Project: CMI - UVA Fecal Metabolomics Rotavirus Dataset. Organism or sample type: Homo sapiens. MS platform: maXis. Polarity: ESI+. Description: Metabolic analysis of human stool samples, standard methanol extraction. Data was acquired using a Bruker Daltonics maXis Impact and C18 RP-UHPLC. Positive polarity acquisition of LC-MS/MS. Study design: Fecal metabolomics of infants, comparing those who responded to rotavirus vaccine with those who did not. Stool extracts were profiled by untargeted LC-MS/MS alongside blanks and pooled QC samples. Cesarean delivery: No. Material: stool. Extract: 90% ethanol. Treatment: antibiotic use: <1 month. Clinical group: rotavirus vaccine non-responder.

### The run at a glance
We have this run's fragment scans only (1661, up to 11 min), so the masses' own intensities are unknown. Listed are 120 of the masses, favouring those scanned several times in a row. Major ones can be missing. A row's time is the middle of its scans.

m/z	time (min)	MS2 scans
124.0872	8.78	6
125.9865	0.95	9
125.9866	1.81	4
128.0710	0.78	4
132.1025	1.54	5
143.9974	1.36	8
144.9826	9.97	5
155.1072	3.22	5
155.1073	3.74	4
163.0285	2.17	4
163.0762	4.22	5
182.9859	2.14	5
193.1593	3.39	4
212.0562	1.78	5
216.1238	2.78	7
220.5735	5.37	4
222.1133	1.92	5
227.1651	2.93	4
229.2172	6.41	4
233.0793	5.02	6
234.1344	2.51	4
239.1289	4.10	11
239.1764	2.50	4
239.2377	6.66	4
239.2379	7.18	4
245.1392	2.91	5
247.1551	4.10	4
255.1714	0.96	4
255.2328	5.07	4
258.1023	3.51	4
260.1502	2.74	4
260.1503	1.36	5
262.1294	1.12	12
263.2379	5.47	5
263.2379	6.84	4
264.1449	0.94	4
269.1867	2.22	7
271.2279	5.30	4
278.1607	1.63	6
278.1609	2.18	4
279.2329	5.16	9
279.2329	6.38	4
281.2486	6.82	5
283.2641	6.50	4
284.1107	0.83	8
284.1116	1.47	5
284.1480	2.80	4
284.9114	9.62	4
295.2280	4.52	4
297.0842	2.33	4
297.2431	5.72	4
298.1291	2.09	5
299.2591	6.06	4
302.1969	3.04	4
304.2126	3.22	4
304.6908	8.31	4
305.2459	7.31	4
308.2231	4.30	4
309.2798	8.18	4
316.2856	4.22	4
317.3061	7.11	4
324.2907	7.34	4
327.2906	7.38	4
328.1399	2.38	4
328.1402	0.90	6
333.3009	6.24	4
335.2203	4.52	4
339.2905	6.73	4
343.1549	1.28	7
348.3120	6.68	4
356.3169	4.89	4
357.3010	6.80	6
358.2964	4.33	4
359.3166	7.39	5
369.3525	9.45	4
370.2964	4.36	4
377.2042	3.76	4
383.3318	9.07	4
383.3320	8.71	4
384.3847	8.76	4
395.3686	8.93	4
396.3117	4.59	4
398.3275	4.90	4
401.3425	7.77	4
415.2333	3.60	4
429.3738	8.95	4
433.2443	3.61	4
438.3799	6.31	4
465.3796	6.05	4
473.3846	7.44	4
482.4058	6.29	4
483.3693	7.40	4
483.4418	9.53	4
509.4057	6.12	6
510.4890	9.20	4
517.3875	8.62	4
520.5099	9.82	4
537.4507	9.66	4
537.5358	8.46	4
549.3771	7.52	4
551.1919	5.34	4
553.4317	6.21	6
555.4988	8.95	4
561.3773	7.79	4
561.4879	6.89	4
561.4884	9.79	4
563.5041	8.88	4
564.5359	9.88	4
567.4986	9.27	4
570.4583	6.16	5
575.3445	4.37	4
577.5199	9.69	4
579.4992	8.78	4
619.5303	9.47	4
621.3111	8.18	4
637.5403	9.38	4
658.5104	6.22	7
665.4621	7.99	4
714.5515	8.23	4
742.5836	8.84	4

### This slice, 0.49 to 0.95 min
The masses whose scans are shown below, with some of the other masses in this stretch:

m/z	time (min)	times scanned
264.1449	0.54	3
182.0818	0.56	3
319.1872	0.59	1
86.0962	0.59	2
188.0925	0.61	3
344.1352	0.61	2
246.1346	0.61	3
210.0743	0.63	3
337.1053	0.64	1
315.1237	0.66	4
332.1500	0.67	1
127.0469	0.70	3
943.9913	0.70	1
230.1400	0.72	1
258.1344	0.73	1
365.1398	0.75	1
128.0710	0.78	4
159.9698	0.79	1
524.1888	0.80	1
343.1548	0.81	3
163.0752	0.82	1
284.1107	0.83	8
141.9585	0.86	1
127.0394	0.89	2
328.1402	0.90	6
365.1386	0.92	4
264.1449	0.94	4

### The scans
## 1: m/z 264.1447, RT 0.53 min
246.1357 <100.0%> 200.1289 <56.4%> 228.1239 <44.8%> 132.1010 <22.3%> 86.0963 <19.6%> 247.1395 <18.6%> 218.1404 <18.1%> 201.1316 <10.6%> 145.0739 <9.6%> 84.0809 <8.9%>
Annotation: C11H22NO6+; most likely C11H21NO6 as [M+H]+. No structure assigned.

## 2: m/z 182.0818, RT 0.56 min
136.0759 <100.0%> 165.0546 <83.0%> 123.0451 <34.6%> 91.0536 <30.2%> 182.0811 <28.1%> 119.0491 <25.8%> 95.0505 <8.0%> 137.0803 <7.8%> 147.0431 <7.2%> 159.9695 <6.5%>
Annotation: Putatively Tyrosine (C9H11NO3, [M+H]+): NC(Cc1ccc(O)cc1)C(=O)O.
Annotated peaks: 91.0536: C7H7+ (C2H5NO3 lost); 119.0491: C8H7O+ (CH5NO2 lost); 123.0451: C7H7O2+ (C2H5NO lost); 136.0759: C8H10NO+ (CH2O2 lost); 165.0546: C9H9O3+ (NH3 lost); 182.0811: C9H12NO3+ (precursor)

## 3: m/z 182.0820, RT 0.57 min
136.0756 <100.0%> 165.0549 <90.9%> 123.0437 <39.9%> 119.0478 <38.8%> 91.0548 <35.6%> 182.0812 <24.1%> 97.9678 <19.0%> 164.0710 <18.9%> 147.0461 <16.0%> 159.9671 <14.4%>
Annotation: Tyrosine, NC(Cc1ccc(O)cc1)C(=O)O; C9H11NO3, [M+H]+. No standard was run. Likely class: Carboxylic acids and derivatives. This scan alone may not settle the call.
Ranked candidates for C9H11NO3 [M+H]+: 0.91 Tyrosine, NC(Cc1ccc(O)cc1)C(=O)O; 0.09 none of these
Annotated peaks: 91.0548: C7H7+ benzyl/tropylium; 123.0437: C7H7O2+ (C2H5NO lost); 136.0756: C8H10NO+ tyrosine immonium; 164.0710: C9H10NO2+ (H2O lost); 165.0549: C9H9O3+ (NH3 lost); 182.0812: C9H12NO3+ (precursor)

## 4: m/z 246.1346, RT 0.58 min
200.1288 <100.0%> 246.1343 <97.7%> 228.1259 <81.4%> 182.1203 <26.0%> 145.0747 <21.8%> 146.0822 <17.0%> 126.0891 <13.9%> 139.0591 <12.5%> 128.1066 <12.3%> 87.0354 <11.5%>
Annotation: Appears at about the same time as scan 1, and the two masses fit one molecule, C11H21NO6, as [M+H]+ there and [M+H-H2O]+ here. The ion is then C11H20NO5+.

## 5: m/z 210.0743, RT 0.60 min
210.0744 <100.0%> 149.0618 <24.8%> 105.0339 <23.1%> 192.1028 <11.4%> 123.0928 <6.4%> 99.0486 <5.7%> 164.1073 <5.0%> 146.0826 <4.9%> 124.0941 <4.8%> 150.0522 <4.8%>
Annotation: Ion formula C8H13NNaO4+; adduct and structure open. This ion alone may not settle the call.

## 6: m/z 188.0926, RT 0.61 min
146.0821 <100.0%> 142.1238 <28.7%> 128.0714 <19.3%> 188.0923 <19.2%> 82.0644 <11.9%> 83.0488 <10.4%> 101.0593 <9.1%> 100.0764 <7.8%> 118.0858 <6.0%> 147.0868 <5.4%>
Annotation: Ion formula C8H14NO4+; adduct and structure open.
Annotated peaks: 82.0644: C5H8N+; 83.0488: C5H7O+; 100.0764: C5H10NO+ (C3H4O3 lost); 101.0593: C5H9O2+ (C3H5NO2 lost); 118.0858: C5H12NO2+ (C3H2O2 lost); 128.0714: C6H10NO2+ (C2H4O2 lost); 146.0821: C6H12NO3+ (C2H2O lost); 188.0923: C8H14NO4+ (precursor)

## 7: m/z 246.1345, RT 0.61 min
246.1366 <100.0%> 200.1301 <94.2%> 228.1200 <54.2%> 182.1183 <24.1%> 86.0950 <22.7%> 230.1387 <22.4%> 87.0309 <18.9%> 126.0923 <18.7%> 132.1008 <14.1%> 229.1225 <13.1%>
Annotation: Appears at about the same time as scan 1, and together they fit one molecule, C11H21NO6, as [M+H]+ there and [M+H-H2O]+ here. Going by this scan only: Precursor loses CH2O2 + H2O to 182.1183. Formula: undetermined. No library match.

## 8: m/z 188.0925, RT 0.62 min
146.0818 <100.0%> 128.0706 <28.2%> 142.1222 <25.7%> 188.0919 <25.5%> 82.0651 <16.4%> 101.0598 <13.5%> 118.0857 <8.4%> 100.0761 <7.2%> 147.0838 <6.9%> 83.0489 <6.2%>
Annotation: Ion formula C8H14NO4+; adduct and structure open.
Annotated peaks: 82.0651: C5H8N+; 83.0489: C5H7O+; 100.0761: C5H10NO+ (C3H4O3 lost); 101.0598: C5H9O2+ (C3H5NO2 lost); 118.0857: C5H12NO2+ (C3H2O2 lost); 128.0706: C6H10NO2+ (C2H4O2 lost); 146.0818: C6H12NO3+ (C2H2O lost); 188.0919: C8H14NO4+ (precursor)

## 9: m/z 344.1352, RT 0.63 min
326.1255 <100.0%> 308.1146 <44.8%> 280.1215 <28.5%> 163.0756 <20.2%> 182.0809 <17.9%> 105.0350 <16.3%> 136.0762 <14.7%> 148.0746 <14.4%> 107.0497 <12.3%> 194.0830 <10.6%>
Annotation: Ion formula C15H22NO8+; adduct and structure open. This scan alone may not settle the call.

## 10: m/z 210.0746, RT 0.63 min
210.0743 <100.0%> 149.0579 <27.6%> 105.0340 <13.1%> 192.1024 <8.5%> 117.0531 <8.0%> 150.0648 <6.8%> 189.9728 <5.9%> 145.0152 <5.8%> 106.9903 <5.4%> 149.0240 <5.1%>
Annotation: Ion formula C8H13NNaO4+; adduct and structure open. This ion alone may not settle the call.

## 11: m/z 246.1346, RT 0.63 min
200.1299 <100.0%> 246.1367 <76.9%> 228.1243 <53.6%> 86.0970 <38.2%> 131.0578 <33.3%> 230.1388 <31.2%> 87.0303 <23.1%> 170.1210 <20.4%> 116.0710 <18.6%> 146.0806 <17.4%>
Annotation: Elutes with scan 1, and the two masses fit one molecule, C11H21NO6, as [M+H]+ there and [M+H-H2O]+ here. Without that clue: Precursor loses H2O to 228.1243, CH2O2 to 200.1299. Fragments with one fitting formula: 116.0710 C5H10NO2+, 86.0970 C5H12N+. Possible markers: 86.0970 (leucine or isoleucine immonium). Formula: undetermined. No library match.

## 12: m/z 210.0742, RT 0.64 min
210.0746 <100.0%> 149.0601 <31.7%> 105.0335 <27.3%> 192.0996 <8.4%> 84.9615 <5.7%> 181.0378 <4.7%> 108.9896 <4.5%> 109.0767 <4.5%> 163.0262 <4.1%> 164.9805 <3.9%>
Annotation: Ion formula C8H13NNaO4+; adduct and structure open. This ion alone may not settle the call.

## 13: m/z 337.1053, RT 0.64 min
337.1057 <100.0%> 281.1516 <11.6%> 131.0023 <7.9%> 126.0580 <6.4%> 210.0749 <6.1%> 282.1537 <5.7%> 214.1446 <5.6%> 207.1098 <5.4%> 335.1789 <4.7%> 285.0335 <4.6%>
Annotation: Ion formula C18H18NaO5+; adduct and structure open. This ion alone may not settle the call.

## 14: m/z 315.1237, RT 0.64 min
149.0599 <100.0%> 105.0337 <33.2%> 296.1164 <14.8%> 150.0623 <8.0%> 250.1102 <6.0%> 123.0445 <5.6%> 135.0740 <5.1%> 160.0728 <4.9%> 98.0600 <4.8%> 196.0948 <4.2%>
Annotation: C18H19O5+; most likely C18H18O5 as [M+H]+. No structure assigned. This scan alone may not settle the call.
Ranked candidates for C18H18O5 [M+H]+: 0.31 Diethylene glycol dibenzoate, O=C(OCCOCCOC(=O)c1ccccc1)c1ccccc1; 0.69 none of these
Annotated peaks: 105.0337: C7H5O+; 123.0445: C7H7O2+; 149.0599: C9H9O2+

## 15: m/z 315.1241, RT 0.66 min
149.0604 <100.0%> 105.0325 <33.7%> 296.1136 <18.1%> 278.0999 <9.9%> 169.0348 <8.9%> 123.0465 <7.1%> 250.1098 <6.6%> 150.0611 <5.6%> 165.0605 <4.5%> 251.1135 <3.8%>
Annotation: Tentatively Diethylene glycol dibenzoate, O=C(OCCOCCOC(=O)c1ccccc1)c1ccccc1 or a related isomer (C18H18O5, [M+H]+). This scan alone may not settle the call.
Ranked candidates for C18H18O5 [M+H]+: 0.35 Diethylene glycol dibenzoate, O=C(OCCOCCOC(=O)c1ccccc1)c1ccccc1; 0.65 none of these
Annotated peaks: 149.0604: C9H9O2+

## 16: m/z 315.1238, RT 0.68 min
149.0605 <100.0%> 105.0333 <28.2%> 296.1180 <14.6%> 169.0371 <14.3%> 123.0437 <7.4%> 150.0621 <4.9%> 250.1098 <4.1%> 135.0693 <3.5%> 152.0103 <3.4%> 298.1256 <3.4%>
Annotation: Tentatively Diethylene glycol dibenzoate, O=C(OCCOCCOC(=O)c1ccccc1)c1ccccc1 or a related isomer (C18H18O5, [M+H]+).
Ranked candidates for C18H18O5 [M+H]+: 0.43 Diethylene glycol dibenzoate, O=C(OCCOCCOC(=O)c1ccccc1)c1ccccc1; 0.57 none of these
Annotated peaks: 105.0333: C7H5O+; 123.0437: C7H7O2+; 149.0605: C9H9O2+

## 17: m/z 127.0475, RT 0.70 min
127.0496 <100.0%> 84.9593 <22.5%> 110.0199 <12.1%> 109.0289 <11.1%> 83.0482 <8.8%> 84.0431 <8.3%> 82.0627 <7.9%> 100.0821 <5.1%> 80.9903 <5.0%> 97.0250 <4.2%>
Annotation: Precursor loses NH3 to 110.0199. Formula: undetermined. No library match.

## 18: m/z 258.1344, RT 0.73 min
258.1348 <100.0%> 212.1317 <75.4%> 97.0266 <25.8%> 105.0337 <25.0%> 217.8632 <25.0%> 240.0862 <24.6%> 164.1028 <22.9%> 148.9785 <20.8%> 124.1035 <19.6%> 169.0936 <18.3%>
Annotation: Best ion formula, uncertain: C12H20NO5+. This ion alone may not settle the call.

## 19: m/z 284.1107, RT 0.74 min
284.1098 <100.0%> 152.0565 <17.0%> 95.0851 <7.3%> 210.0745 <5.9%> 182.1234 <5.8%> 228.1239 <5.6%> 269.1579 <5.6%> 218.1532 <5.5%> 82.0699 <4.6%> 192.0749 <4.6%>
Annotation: Fragments with one fitting formula: 95.0851 C7H11+. Formula: undetermined. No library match.

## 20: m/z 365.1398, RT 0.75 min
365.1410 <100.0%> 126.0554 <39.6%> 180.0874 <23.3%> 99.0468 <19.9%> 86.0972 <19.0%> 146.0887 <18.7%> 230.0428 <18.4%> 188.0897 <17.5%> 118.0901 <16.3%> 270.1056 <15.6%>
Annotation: Fragments with one fitting formula: 126.0554 C6H8NO2+, 86.0972 C5H12N+. Possible markers: 86.0972 (leucine or isoleucine immonium). Formula: undetermined. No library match.

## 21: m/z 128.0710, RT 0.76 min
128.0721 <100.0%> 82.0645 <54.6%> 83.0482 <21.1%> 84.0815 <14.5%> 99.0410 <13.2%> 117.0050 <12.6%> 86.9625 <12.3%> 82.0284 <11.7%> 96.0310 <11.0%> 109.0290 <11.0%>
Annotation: C6H10NO2+; most likely C6H9NO2 as [M+H]+. No structure assigned.

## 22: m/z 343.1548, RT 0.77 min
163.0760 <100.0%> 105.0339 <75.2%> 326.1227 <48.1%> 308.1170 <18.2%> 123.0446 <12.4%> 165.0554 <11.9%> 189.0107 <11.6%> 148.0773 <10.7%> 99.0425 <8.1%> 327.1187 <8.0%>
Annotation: [M+H]+ of C20H22O5; probably Di(propylene glycol) dibenzoate, CC(COCC(C)OC(=O)c1ccccc1)OC(=O)c1ccccc1 or a near isomer.
Ranked candidates for C20H22O5 [M+H]+: 0.43 Di(propylene glycol) dibenzoate, CC(COCC(C)OC(=O)c1ccccc1)OC(=O)c1ccccc1; 0.12 3-(3-benzoyloxypropoxy)propyl benzoate, O=C(OCCCOCCCOC(=O)c1ccccc1)c1ccccc1; 0.10 2-(2-benzoyloxypropoxy)propyl benzoate, CC(COC(=O)c1ccccc1)OCC(C)OC(=O)c1ccccc1; 0.35 none of these
Annotated peaks: 105.0339: C7H5O+; 123.0446: C7H7O2+; 163.0760: C10H11O2+; 165.0554: C9H9O3+

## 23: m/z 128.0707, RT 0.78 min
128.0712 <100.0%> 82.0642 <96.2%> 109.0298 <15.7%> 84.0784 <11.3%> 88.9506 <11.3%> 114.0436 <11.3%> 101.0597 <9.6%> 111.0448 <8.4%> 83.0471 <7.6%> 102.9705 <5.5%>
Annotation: Ion formula C6H10NO2+; adduct and structure open. This scan alone may not settle the call.

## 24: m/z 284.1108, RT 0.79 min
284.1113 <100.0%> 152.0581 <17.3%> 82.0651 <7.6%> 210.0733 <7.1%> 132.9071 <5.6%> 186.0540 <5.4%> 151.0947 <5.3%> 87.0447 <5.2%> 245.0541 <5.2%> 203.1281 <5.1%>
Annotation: Fragments with one fitting formula: 87.0447 C4H7O2+, 82.0651 C5H8N+. Formula: undetermined. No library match.

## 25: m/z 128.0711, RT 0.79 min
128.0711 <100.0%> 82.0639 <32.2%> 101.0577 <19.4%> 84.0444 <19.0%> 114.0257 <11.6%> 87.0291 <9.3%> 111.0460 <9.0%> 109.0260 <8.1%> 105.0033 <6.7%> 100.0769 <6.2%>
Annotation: Ion formula C6H10NO2+; adduct and structure open.

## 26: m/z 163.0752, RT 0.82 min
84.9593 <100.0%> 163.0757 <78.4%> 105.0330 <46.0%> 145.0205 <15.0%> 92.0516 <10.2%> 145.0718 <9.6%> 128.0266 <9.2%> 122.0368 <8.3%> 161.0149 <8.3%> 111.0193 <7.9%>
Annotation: Ion formula C10H11O2+; adduct and structure open. This scan alone may not settle the call. Some main peaks are unassigned, so the spectrum may be mixed.

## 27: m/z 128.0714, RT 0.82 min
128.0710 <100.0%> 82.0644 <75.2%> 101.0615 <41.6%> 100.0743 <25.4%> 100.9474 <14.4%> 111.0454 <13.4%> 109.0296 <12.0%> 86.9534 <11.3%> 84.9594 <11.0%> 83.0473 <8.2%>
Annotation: Best ion formula, uncertain: C6H10NO2+.

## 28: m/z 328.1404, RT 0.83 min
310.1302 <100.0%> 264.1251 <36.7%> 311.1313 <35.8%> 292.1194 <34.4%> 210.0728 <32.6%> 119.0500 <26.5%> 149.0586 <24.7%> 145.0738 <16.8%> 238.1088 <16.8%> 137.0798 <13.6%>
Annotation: Best ion formula, uncertain: C15H22NO7+. This scan alone may not settle the call.
Annotated peaks: 119.0500: C8H7O+; 238.1088: C12H16NO4+ (C3H6O3 lost); 292.1194: C15H18NO5+ (2 H2O lost); 310.1302: C15H20NO6+ (H2O lost)

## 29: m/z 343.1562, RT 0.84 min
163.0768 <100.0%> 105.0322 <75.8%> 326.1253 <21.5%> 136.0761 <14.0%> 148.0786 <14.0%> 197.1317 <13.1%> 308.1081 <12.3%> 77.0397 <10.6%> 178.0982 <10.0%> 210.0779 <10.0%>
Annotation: Best ion formula, uncertain: C20H23O5+.

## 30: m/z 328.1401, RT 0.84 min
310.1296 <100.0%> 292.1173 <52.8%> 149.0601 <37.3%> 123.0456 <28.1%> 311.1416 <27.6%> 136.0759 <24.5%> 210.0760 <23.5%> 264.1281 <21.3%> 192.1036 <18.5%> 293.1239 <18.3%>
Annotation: Ion formula C15H22NO7+; adduct and structure open.
Annotated peaks: 136.0759: C8H10NO+; 149.0601: C9H9O2+; 210.0760: C10H12NO4+; 292.1173: C15H18NO5+ (2 H2O lost); 310.1296: C15H20NO6+ (H2O lost)

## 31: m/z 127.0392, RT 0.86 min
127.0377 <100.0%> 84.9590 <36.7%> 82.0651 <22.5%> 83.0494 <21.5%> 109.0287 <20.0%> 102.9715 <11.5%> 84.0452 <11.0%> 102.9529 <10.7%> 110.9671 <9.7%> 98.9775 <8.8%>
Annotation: Ion formula C6H7O3+; adduct and structure open. This scan alone may not settle the call.

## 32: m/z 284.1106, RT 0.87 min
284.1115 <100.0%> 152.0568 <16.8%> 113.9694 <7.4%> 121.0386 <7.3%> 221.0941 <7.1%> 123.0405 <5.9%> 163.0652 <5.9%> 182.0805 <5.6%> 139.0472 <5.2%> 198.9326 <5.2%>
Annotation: Formula: undetermined. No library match.

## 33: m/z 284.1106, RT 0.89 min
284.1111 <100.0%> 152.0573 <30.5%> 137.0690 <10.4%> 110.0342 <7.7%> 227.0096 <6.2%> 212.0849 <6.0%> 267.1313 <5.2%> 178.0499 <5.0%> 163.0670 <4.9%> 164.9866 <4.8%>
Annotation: Formula: undetermined. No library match.

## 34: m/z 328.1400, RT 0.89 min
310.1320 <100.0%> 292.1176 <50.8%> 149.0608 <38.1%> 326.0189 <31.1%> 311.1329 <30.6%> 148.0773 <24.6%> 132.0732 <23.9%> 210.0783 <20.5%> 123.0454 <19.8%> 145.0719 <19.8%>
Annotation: Best ion formula, uncertain: C15H22NO7+.

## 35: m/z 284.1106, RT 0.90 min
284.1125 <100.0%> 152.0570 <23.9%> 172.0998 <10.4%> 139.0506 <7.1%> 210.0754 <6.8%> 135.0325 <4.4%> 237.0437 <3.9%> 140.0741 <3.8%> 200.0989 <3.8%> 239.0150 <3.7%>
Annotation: Fragments with one fitting formula: 139.0506 C6H7N2O2+. Formula: undetermined. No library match.

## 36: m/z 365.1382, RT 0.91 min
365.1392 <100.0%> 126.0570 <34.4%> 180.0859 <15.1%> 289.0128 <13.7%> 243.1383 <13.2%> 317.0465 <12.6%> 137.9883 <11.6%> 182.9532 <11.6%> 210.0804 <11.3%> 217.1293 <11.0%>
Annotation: Formula: undetermined. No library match.

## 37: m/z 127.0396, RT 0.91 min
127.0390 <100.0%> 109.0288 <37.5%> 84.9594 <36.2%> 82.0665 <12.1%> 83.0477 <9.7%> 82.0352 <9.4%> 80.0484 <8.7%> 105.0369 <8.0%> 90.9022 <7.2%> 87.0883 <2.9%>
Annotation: Ion formula C6H7O3+; adduct and structure open.

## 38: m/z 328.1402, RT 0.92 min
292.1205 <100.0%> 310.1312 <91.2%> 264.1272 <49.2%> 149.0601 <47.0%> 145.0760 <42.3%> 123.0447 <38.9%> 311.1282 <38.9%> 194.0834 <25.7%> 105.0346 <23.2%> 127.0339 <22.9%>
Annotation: Ion formula C15H22NO7+; adduct and structure open. This scan alone may not settle the call. Some main peaks are unassigned, so the spectrum may be mixed.

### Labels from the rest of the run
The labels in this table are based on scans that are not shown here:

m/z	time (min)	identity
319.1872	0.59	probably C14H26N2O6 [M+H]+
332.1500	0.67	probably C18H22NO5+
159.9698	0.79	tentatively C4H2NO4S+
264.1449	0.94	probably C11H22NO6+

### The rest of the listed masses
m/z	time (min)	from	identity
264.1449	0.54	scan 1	probably C11H21NO6 [M+H]+
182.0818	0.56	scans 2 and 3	putatively Tyrosine, C9H11NO3 [M+H]+
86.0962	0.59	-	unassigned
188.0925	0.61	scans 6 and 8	C8H14NO4+
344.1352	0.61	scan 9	probably C15H22NO8+
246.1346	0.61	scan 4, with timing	probably [M+H-H2O]+ of the molecule that gives 264.1449 (C11H21NO6)
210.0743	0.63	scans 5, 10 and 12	probably C8H13NNaO4+
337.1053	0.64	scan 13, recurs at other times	probably C18H18NaO5+ (perhaps background, or a peak's tail)
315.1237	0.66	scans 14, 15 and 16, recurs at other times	tentatively Diethylene glycol dibenzoate or an isomer, C18H18O5 [M+H]+, usually a lab contaminant (perhaps background, or a peak's tail)
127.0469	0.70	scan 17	unassigned
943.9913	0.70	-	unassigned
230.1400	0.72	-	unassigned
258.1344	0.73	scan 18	tentatively C12H20NO5+
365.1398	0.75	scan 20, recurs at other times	unassigned (perhaps background, or a peak's tail)
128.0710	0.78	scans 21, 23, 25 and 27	probably C6H9NO2 [M+H]+
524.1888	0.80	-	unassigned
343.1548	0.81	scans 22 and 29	likely Di(propylene glycol) dibenzoate or an isomer, C20H22O5 [M+H]+, usually a lab contaminant
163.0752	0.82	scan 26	probably C10H11O2+ (the spectrum may be mixed)
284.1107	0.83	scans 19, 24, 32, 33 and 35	unassigned
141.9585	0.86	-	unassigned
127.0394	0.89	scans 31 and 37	probably C6H7O3+
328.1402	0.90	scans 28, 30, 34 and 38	tentatively C15H22NO7+
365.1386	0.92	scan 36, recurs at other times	unassigned (perhaps background, or a peak's tail)

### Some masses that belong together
- At 0.54 min, 2 masses probably come from one molecule, C11H21NO6: 264.1449 [M+H]+ and 246.1346 [M+H-H2O]+.